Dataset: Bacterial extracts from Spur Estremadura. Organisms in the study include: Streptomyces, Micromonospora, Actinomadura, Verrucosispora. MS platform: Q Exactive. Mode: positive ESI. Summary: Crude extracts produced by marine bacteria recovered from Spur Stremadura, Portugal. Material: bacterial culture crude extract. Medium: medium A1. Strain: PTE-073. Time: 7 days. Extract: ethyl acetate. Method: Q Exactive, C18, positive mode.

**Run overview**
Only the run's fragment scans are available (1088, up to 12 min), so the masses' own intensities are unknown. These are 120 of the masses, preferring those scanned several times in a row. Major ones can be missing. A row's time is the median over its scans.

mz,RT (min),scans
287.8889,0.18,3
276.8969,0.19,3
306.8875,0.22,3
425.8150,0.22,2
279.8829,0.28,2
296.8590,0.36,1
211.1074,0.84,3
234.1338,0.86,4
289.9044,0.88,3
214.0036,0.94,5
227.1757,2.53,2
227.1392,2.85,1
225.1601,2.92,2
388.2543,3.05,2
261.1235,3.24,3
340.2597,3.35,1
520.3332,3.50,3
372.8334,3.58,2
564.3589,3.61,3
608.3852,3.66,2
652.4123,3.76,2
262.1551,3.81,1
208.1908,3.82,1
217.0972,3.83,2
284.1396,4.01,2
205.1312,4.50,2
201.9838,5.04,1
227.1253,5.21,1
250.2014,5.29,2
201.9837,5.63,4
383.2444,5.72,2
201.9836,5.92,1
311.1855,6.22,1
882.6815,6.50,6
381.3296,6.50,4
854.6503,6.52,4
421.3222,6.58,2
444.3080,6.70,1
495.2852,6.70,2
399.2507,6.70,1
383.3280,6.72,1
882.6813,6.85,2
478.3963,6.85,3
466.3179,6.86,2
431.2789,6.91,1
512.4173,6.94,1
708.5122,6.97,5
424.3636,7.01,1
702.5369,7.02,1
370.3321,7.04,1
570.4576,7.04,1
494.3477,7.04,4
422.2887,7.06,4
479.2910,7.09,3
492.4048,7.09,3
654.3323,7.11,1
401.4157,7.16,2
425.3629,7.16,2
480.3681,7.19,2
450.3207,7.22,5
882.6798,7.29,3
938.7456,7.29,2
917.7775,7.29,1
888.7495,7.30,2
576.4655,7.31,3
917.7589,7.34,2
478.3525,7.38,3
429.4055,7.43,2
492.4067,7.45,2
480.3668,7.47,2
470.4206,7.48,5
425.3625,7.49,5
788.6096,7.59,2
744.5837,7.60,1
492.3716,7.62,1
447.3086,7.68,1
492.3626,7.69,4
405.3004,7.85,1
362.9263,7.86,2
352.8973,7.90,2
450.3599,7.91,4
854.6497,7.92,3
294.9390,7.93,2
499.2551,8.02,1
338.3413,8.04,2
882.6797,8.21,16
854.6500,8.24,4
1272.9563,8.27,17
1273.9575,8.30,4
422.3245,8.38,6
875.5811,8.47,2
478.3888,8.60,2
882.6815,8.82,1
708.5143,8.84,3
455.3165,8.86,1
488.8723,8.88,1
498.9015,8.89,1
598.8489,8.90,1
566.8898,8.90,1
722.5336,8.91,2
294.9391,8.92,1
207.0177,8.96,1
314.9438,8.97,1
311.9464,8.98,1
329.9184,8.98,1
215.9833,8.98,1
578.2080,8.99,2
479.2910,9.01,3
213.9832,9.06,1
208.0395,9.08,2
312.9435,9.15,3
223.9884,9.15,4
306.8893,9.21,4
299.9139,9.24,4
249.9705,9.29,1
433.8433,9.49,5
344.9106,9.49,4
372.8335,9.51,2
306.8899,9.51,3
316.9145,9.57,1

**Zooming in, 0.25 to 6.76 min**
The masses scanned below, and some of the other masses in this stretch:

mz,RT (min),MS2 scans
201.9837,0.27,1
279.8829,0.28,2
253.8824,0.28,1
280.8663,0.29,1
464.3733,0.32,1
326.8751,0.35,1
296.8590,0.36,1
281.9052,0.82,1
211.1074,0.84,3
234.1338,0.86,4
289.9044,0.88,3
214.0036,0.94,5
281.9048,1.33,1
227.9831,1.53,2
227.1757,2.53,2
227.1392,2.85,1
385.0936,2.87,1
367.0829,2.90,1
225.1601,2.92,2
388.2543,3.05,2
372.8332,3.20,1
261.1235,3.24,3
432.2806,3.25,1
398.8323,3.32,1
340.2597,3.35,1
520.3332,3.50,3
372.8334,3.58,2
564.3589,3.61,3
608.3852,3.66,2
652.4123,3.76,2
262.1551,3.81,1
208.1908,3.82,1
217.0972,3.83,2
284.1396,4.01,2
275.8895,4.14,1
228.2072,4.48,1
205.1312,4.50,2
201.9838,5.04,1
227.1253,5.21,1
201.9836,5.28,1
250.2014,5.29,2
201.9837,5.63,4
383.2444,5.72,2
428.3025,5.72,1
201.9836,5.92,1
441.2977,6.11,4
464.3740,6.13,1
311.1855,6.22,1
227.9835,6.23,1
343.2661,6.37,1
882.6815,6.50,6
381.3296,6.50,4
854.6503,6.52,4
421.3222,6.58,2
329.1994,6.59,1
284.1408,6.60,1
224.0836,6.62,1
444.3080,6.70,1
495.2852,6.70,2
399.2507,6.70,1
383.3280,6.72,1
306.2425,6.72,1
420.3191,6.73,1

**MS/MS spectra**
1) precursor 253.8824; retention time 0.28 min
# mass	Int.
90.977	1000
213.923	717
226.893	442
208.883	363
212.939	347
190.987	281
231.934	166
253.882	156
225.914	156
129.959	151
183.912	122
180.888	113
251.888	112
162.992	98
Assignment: Reads as inorganic or metal-containing ion. Confidence 0.80.

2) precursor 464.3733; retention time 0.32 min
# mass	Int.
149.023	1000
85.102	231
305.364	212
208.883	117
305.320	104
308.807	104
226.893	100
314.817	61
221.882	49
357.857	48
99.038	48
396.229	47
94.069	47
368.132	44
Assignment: The ion is C28H50NO4+. Confidence 0.96.
Chance of each structure for C28H46O4 [M+NH4]+: Didecyl phthalate, CCCCCCCCCCOC(=O)c1ccccc1C(=O)OCCCCCCCCCC (13%) | 2-(15-methyl-6-propylhexadecan-7-yl)oxycarbonylbenzoic acid, CCCCCC(CCC)C(CCCCCCCC(C)C)OC(=O)c1ccccc1C(=O)O (4%) | 2-(6-propylheptadecan-7-yloxycarbonyl)benzoic acid, CCCCCCCCCCC(OC(=O)c1ccccc1C(=O)O)C(CCC)CCCCC (4%) | other (79%)
Peak assignments: 85.102 C6H13+ | 149.023 C8H5O3+ | 305.320 C22H41+

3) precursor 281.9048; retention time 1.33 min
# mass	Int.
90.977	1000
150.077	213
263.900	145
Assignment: Reads as inorganic or metal-containing ion. Confidence 0.80.

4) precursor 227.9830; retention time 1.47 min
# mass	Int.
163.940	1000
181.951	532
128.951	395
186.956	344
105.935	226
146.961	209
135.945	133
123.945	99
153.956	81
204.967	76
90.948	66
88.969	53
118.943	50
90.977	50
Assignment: Reads as inorganic or metal-containing ion. Confidence 0.80.

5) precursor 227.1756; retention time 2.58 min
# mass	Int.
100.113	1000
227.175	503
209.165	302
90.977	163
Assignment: The ion is C12H23N2O2+. Confidence 1.00.
Peak assignments: 100.113 C6H14N+ | 209.165 C12H21N2O+ | 227.175 precursor

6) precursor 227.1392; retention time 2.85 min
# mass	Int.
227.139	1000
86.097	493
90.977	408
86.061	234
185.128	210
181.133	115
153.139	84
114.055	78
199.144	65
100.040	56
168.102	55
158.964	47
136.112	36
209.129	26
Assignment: C11H19N2O3+; most likely C11H18N2O3 as [M+H]+. No structure assigned. Confidence 0.94.
Chance of each structure for C11H18N2O3 [M+H]+: cyclo(L-Leu-L-4-Hyp), CC(C)CC1NC(=O)C2CC(O)CN2C1=O (9%) | CCC(C)C1NC(=O)C2CC(O)CN2C1=O (8%) | CC(C)CC1NC(=O)C2C(O)CCN2C1=O (7%) | CC(C)CC1N=C(O)C2CCC(O)N2C1=O (3%) | other (73%)
Peak assignments: 86.061 C4H8NO+ | 86.097 C5H12N+ | 100.040 C4H6NO2+ | 114.055 C5H8NO2+ | 136.112 C9H14N+ | 153.139 C9H17N2+ | 168.102 C9H14NO2+ | 181.133 C10H17N2O+ | 185.128 C9H17N2O2+ | 199.144 C10H19N2O2+ | 209.129 C11H17N2O2+ | 227.139 precursor

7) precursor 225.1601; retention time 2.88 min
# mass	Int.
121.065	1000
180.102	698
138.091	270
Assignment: The ion is C12H21N2O2+. Confidence 1.00.
Chance of each structure for C12H17NO2 [M+NH4]+: C4 0 N-Acyl Tyramine, CCCC(=O)NCCc1ccc(O)cc1 (20%) | other (80%)
Peak assignments: 121.065 C8H9O+ | 138.091 C8H12NO+ | 180.102 C10H14NO2+

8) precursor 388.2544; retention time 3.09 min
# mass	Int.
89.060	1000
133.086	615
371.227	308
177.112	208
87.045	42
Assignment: [M+NH4]+ of C16H34O9: Octaethylene glycol, OCCOCCOCCOCCOCCOCCOCCOCCO. Confidence 0.91.
Chance of each structure for C16H34O9 [M+NH4]+: Octaethylene glycol, OCCOCCOCCOCCOCCOCCOCCOCCO (91%) | other (9%)
Peak assignments: 87.045 C4H7O2+ | 89.060 C4H9O2+ from *CCOCCO | 133.086 C6H13O3+ from *CCOCCOCCO | 177.112 C8H17O4+ from *CCOCCOCCOCCO | 371.227 C16H35O9+

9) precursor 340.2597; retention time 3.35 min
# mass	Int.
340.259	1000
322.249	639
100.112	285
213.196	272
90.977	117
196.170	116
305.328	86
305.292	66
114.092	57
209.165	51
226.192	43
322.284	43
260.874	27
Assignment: C18H34N3O3+; most likely C18H33N3O3 as [M+H]+. No structure assigned. Confidence 0.92. Likely class: Lactams.
Chance of each structure for C18H33N3O3 [M+H]+: O=C1CCCCCNC(=O)CCCCC(=O)NCCCCCCN1 (in silico) (18%) | O=C1CCCCCNC(=O)CCCCCNC(=O)CCCCCN1 (16%) | other (66%)
Peak assignments: 100.112 C6H14N+ | 114.092 C6H12NO+ | 196.170 C12H22NO+ | 209.165 C12H21N2O+ | 213.196 C12H25N2O+ | 226.192 C12H24N3O+ | 322.249 C18H32N3O2+ | 340.259 precursor

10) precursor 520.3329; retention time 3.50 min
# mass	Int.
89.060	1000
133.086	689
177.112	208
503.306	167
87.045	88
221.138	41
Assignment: [M+NH4]+, C22H46O12, OCCOCCOCCOCCOCCOCCOCCOCCOCCOCCOCCO, undecaethylene glycol [level 2] Regioisomers cannot be ruled out by MS2.
Peak assignments: 87.045 C4H7O2+ | 89.060 C4H9O2+ from *CCOCCO | 133.086 C6H13O3+ from *CCOCCOCCO | 177.112 C8H17O4+ from *CCOCCOCCOCCO | 221.138 C10H21O5+ from *CCOCCOCCOCCOCCO | 503.306 C22H47O12+

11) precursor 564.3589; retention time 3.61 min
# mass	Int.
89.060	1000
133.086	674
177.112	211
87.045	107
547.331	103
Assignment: [M+NH4]+, C24H50O13, OCCOCCOCCOCCOCCOCCOCCOCCOCCOCCOCCOCCO, dodecaethylene glycol [level 2].
Peak assignments: 87.045 C4H7O2+ | 89.060 C4H9O2+ from *CCOCCO | 133.086 C6H13O3+ from *CCOCCOCCO | 177.112 C8H17O4+ from *CCOCCOCCOCCO | 547.331 C24H51O13+

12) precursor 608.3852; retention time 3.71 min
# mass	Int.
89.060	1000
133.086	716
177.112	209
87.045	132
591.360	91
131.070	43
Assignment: C26H54O14, [M+NH4]+: HO-PEG13-OH or an isomer (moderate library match). OCCOCCOCCOCCOCCOCCOCCOCCOCCOCCOCCOCCOCCO.
Peak assignments: 87.045 C4H7O2+ | 89.060 C4H9O2+ | 133.086 C6H13O3+ | 177.112 C8H17O4+

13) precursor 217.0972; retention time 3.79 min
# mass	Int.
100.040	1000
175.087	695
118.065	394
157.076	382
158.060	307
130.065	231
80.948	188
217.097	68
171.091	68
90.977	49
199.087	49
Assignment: The ion is C12H13N2O2+. Confidence 1.00.
Peak assignments: 100.040 C4H6NO2+ | 118.065 C8H8N+ | 130.065 C9H8N+ | 157.076 C10H9N2+ | 158.060 C10H8NO+ | 171.091 C11H11N2+ | 175.087 C10H11N2O+ | 199.087 C12H11N2O+ | 217.097 precursor

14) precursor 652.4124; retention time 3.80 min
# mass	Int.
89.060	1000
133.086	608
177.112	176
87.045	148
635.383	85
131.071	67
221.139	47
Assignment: C28H58O15, [M+NH4]+: HO-PEG14-OH or an isomer (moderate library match). OCCOCCOCCOCCOCCOCCOCCOCCOCCOCCOCCOCCOCCOCCO.
Peak assignments: 87.045 C4H7O2+ | 89.060 C4H9O2+ | 131.071 C6H11O3+ | 133.086 C6H13O3+ | 177.112 C8H17O4+ | 221.139 C10H21O5+

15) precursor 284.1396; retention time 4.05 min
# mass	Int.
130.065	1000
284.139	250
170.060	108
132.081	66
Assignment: cyclo(L-Trp-L-Pro), C16H17N3O2, [M+H]+, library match (level 2). SMILES O=C1NC(Cc2c[nH]c3ccccc23)C(=O)N2CCCC12.
Peak assignments: 130.065 C9H8N+ indolylmethyl (quinolinium) | 132.081 C9H10N+ from *Cc1c[nH]c2ccccc12 | 170.060 C11H8NO+ | 284.139 precursor

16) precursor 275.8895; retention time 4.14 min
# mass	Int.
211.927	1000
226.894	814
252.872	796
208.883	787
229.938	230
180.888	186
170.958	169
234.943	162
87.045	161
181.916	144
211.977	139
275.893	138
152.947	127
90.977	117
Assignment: Reads as inorganic or metal-containing ion. Confidence 0.80.

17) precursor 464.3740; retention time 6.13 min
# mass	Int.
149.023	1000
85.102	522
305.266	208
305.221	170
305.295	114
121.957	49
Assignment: C28H50NO4+; most likely C28H46O4 as [M+NH4]+. No structure assigned. Confidence 0.70.
Chance of each structure for C28H46O4 [M+NH4]+: Didecyl phthalate, CCCCCCCCCCOC(=O)c1ccccc1C(=O)OCCCCCCCCCC (47%) | other (53%)
Peak assignments: 85.102 C6H13+ | 149.023 C8H5O3+

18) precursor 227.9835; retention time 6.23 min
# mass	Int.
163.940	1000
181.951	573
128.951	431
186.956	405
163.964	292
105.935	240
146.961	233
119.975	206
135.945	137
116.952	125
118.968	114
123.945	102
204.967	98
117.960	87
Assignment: Reads as inorganic or metal-containing ion. Confidence 0.80.

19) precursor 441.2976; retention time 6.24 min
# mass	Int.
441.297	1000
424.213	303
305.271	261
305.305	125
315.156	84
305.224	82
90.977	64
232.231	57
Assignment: Tentative composition C26H42NaO4+. This scan alone may not settle the call.

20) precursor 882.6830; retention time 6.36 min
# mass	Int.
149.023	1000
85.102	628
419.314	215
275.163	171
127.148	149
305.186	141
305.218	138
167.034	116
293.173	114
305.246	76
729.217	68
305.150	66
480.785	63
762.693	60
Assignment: By mass alone: 127.148 C9H19+, 85.102 C6H13+.

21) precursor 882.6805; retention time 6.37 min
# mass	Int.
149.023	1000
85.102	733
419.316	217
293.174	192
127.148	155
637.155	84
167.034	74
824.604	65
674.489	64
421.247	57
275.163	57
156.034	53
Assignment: By mass alone: 127.148 C9H19+, 85.102 C6H13+.

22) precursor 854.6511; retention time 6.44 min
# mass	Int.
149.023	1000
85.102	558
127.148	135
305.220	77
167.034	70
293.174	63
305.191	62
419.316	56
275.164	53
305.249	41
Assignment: C52H88NO8+; most likely C26H42O4 as [2M+NH4]+. No structure assigned. This ion alone may not settle the call. Confidence 0.82.
Peak assignments: 85.102 C6H13+ | 127.148 C9H19+ | 149.023 C8H5O3+ | 167.034 C8H7O4+ | 275.164 C17H23O3+ | 293.174 C17H25O4+ | 305.191 C22H25O+ | 305.249 C20H33O2+ | 419.316 C26H43O4+

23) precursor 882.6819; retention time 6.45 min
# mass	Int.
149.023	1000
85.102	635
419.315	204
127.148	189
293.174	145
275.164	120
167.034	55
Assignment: By mass alone: 127.148 C9H19+, 85.102 C6H13+.

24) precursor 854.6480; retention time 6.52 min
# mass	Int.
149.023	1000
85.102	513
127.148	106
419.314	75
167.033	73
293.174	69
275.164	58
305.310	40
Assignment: C52H88NO8+; most likely C26H42O4 as [2M+NH4]+. No structure assigned. This ion alone may not settle the call. Confidence 0.73.
Peak assignments: 85.102 C6H13+ | 127.148 C9H19+ | 149.023 C8H5O3+ | 167.033 C8H7O4+ | 275.164 C17H23O3+ | 293.174 C17H25O4+ | 419.314 C26H43O4+

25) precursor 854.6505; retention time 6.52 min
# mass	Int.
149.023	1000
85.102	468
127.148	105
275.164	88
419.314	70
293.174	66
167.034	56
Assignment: C52H88NO8+; most likely C26H42O4 as [2M+NH4]+. No structure assigned. This ion alone may not settle the call. Confidence 0.85.
Peak assignments: 85.102 C6H13+ | 127.148 C9H19+ | 149.023 C8H5O3+ | 167.034 C8H7O4+ | 275.164 C17H23O3+ | 293.174 C17H25O4+

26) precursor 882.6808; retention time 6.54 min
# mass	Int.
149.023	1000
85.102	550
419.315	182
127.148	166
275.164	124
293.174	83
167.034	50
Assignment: By mass alone: 127.148 C9H19+, 85.102 C6H13+.

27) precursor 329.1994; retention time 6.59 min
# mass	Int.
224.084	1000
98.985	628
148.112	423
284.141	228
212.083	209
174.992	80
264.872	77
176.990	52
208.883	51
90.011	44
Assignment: Mass differences fit C2H7N to 284.141. By mass alone: 148.112 C10H14N+.

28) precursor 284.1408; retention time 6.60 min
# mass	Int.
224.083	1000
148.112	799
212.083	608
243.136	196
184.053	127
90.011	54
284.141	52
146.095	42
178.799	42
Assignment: Tentative composition C15H23ClNO2+. Confidence 0.64.
Chance of each structure for C15H22ClNO2 [M+H]+: CCc1cccc(C)c1N(COC(C)C)C(=O)CCl (26%) | Metolachlor, CCc1cccc(C)c1N(C(=O)CCl)C(C)COC (9%) | other (65%)
Peak assignments: 90.011 C3H5ClN+ | 148.112 C10H14N+ | 184.053 C9H11ClNO+ | 212.083 C11H15ClNO+ | 224.083 C12H15ClNO+ | 284.141 precursor

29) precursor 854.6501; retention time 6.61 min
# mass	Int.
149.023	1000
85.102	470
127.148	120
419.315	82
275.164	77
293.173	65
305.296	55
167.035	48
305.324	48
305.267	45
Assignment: C52H88NO8+; most likely C26H42O4 as [2M+NH4]+. No structure assigned. This ion alone may not settle the call. Confidence 0.84.
Peak assignments: 85.102 C6H13+ | 127.148 C9H19+ | 149.023 C8H5O3+ | 167.035 C8H7O4+ | 275.164 C17H23O3+ | 419.315 C26H43O4+

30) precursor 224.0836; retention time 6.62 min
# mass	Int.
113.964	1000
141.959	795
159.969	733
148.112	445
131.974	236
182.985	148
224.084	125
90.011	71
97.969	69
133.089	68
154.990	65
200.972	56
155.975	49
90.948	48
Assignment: Reads as iron adduct ion (FeC9H21ONa+). Confidence 0.90.

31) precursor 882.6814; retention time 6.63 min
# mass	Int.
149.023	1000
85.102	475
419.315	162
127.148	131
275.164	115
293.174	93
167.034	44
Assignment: By mass alone: 127.148 C9H19+, 85.102 C6H13+.

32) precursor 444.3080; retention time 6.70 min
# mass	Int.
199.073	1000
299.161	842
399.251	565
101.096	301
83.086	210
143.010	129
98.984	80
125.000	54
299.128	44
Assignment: C20H47NO7P+; most likely C20H43O7P as [M+NH4]+. No structure assigned. Confidence 0.84.
Chance of each structure for C20H43O7P [M+NH4]+: CCCCCCOCCOP(=O)(OCCOCCCC)OCCOCCCC (in silico) (10%) | other (90%)
Peak assignments: 83.086 C6H11+ | 98.984 H4O4P+ | 101.096 C6H13O+ | 125.000 C2H6O4P+ | 143.010 C2H8O5P+ | 199.073 C6H16O5P+ | 299.161 C12H28O6P+ | 399.251 C18H40O7P+

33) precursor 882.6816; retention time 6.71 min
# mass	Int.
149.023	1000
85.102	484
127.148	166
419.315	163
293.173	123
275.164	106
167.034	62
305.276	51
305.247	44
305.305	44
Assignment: By mass alone: 127.148 C9H19+, 85.102 C6H13+.

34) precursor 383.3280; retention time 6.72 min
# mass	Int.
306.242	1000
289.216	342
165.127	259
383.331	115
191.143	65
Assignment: Ranked ion formulas (unconfirmed): C22H43N2O3+ 0.24.

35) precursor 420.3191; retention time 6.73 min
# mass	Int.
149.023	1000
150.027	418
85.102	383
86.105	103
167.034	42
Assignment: C26H43O4+; most likely C26H42O4 as [M+H]+. No structure assigned. What was isolated is the M+1 isotope of that ion. Confidence 0.86.

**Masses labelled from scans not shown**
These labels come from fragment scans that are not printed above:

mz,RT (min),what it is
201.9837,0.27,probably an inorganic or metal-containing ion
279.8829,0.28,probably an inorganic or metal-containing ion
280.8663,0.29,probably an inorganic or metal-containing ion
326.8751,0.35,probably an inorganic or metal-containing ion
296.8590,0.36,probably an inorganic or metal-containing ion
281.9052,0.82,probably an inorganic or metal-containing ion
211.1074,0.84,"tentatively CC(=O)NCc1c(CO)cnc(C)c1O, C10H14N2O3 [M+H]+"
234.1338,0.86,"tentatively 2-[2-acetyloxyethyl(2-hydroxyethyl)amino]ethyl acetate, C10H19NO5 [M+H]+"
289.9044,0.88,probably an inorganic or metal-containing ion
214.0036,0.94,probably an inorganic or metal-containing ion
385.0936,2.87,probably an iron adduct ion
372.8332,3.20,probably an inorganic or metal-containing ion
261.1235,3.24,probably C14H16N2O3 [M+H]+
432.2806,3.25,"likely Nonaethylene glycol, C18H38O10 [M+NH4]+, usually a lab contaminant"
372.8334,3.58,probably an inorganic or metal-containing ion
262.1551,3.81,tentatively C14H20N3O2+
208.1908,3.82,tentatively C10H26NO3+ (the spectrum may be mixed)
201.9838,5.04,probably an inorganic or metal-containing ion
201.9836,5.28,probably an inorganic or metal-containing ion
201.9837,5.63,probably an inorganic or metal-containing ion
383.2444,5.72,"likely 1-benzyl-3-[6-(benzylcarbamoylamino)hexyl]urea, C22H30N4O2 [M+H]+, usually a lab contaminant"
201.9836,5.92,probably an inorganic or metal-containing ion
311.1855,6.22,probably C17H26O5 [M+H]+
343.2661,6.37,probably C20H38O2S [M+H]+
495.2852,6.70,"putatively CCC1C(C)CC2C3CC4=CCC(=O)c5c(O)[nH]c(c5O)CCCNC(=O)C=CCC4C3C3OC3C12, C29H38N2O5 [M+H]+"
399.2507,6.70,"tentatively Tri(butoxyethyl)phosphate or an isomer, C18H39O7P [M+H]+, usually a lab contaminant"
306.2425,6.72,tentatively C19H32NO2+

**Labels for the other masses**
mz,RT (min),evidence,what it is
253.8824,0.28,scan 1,probably an inorganic or metal-containing ion
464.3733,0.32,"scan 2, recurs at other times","C28H50NO4+ (perhaps background, or a peak's tail)"
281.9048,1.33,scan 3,probably an inorganic or metal-containing ion
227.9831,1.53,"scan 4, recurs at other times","probably an inorganic or metal-containing ion (perhaps background, or a peak's tail)"
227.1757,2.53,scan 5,C12H23N2O2+
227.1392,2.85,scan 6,probably C11H18N2O3 [M+H]+
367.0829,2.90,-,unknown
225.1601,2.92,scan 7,C12H21N2O2+
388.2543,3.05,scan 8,"Octaethylene glycol, C16H34O9 [M+NH4]+, usually a lab contaminant"
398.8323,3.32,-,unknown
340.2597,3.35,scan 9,probably C18H33N3O3 [M+H]+
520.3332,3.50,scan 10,"putatively undecaethylene glycol, C22H46O12 [M+NH4]+, usually a lab contaminant"
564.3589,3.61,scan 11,"putatively dodecaethylene glycol, C24H50O13 [M+NH4]+, usually a lab contaminant"
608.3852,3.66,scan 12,"tentatively HO-PEG13-OH or an isomer, C26H54O14 [M+NH4]+, usually a lab contaminant"
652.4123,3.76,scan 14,"tentatively HO-PEG14-OH or an isomer, C28H58O15 [M+NH4]+, usually a lab contaminant"
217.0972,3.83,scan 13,C12H13N2O2+
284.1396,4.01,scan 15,"putatively cyclo(L-Trp-L-Pro), C16H17N3O2 [M+H]+"
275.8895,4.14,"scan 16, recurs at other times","probably an inorganic or metal-containing ion (perhaps background, or a peak's tail)"
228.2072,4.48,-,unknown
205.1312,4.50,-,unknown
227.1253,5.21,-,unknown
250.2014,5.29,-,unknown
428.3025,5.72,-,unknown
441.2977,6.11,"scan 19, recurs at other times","tentatively C26H42NaO4+ (perhaps background, or a peak's tail)"
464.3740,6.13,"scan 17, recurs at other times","probably C28H46O4 [M+NH4]+ (perhaps background, or a peak's tail)"
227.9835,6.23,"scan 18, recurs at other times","probably an inorganic or metal-containing ion (perhaps background, or a peak's tail)"
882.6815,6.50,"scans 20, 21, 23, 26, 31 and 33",unknown
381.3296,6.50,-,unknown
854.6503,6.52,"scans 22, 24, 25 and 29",probably C26H42O4 [2M+NH4]+
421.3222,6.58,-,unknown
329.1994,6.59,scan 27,unknown
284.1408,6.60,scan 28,tentatively C15H23ClNO2+
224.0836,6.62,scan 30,probably an iron adduct ion
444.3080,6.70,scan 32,probably C20H43O7P [M+NH4]+
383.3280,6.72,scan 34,unknown
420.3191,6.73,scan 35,perhaps an isotope peak of C26H43O4+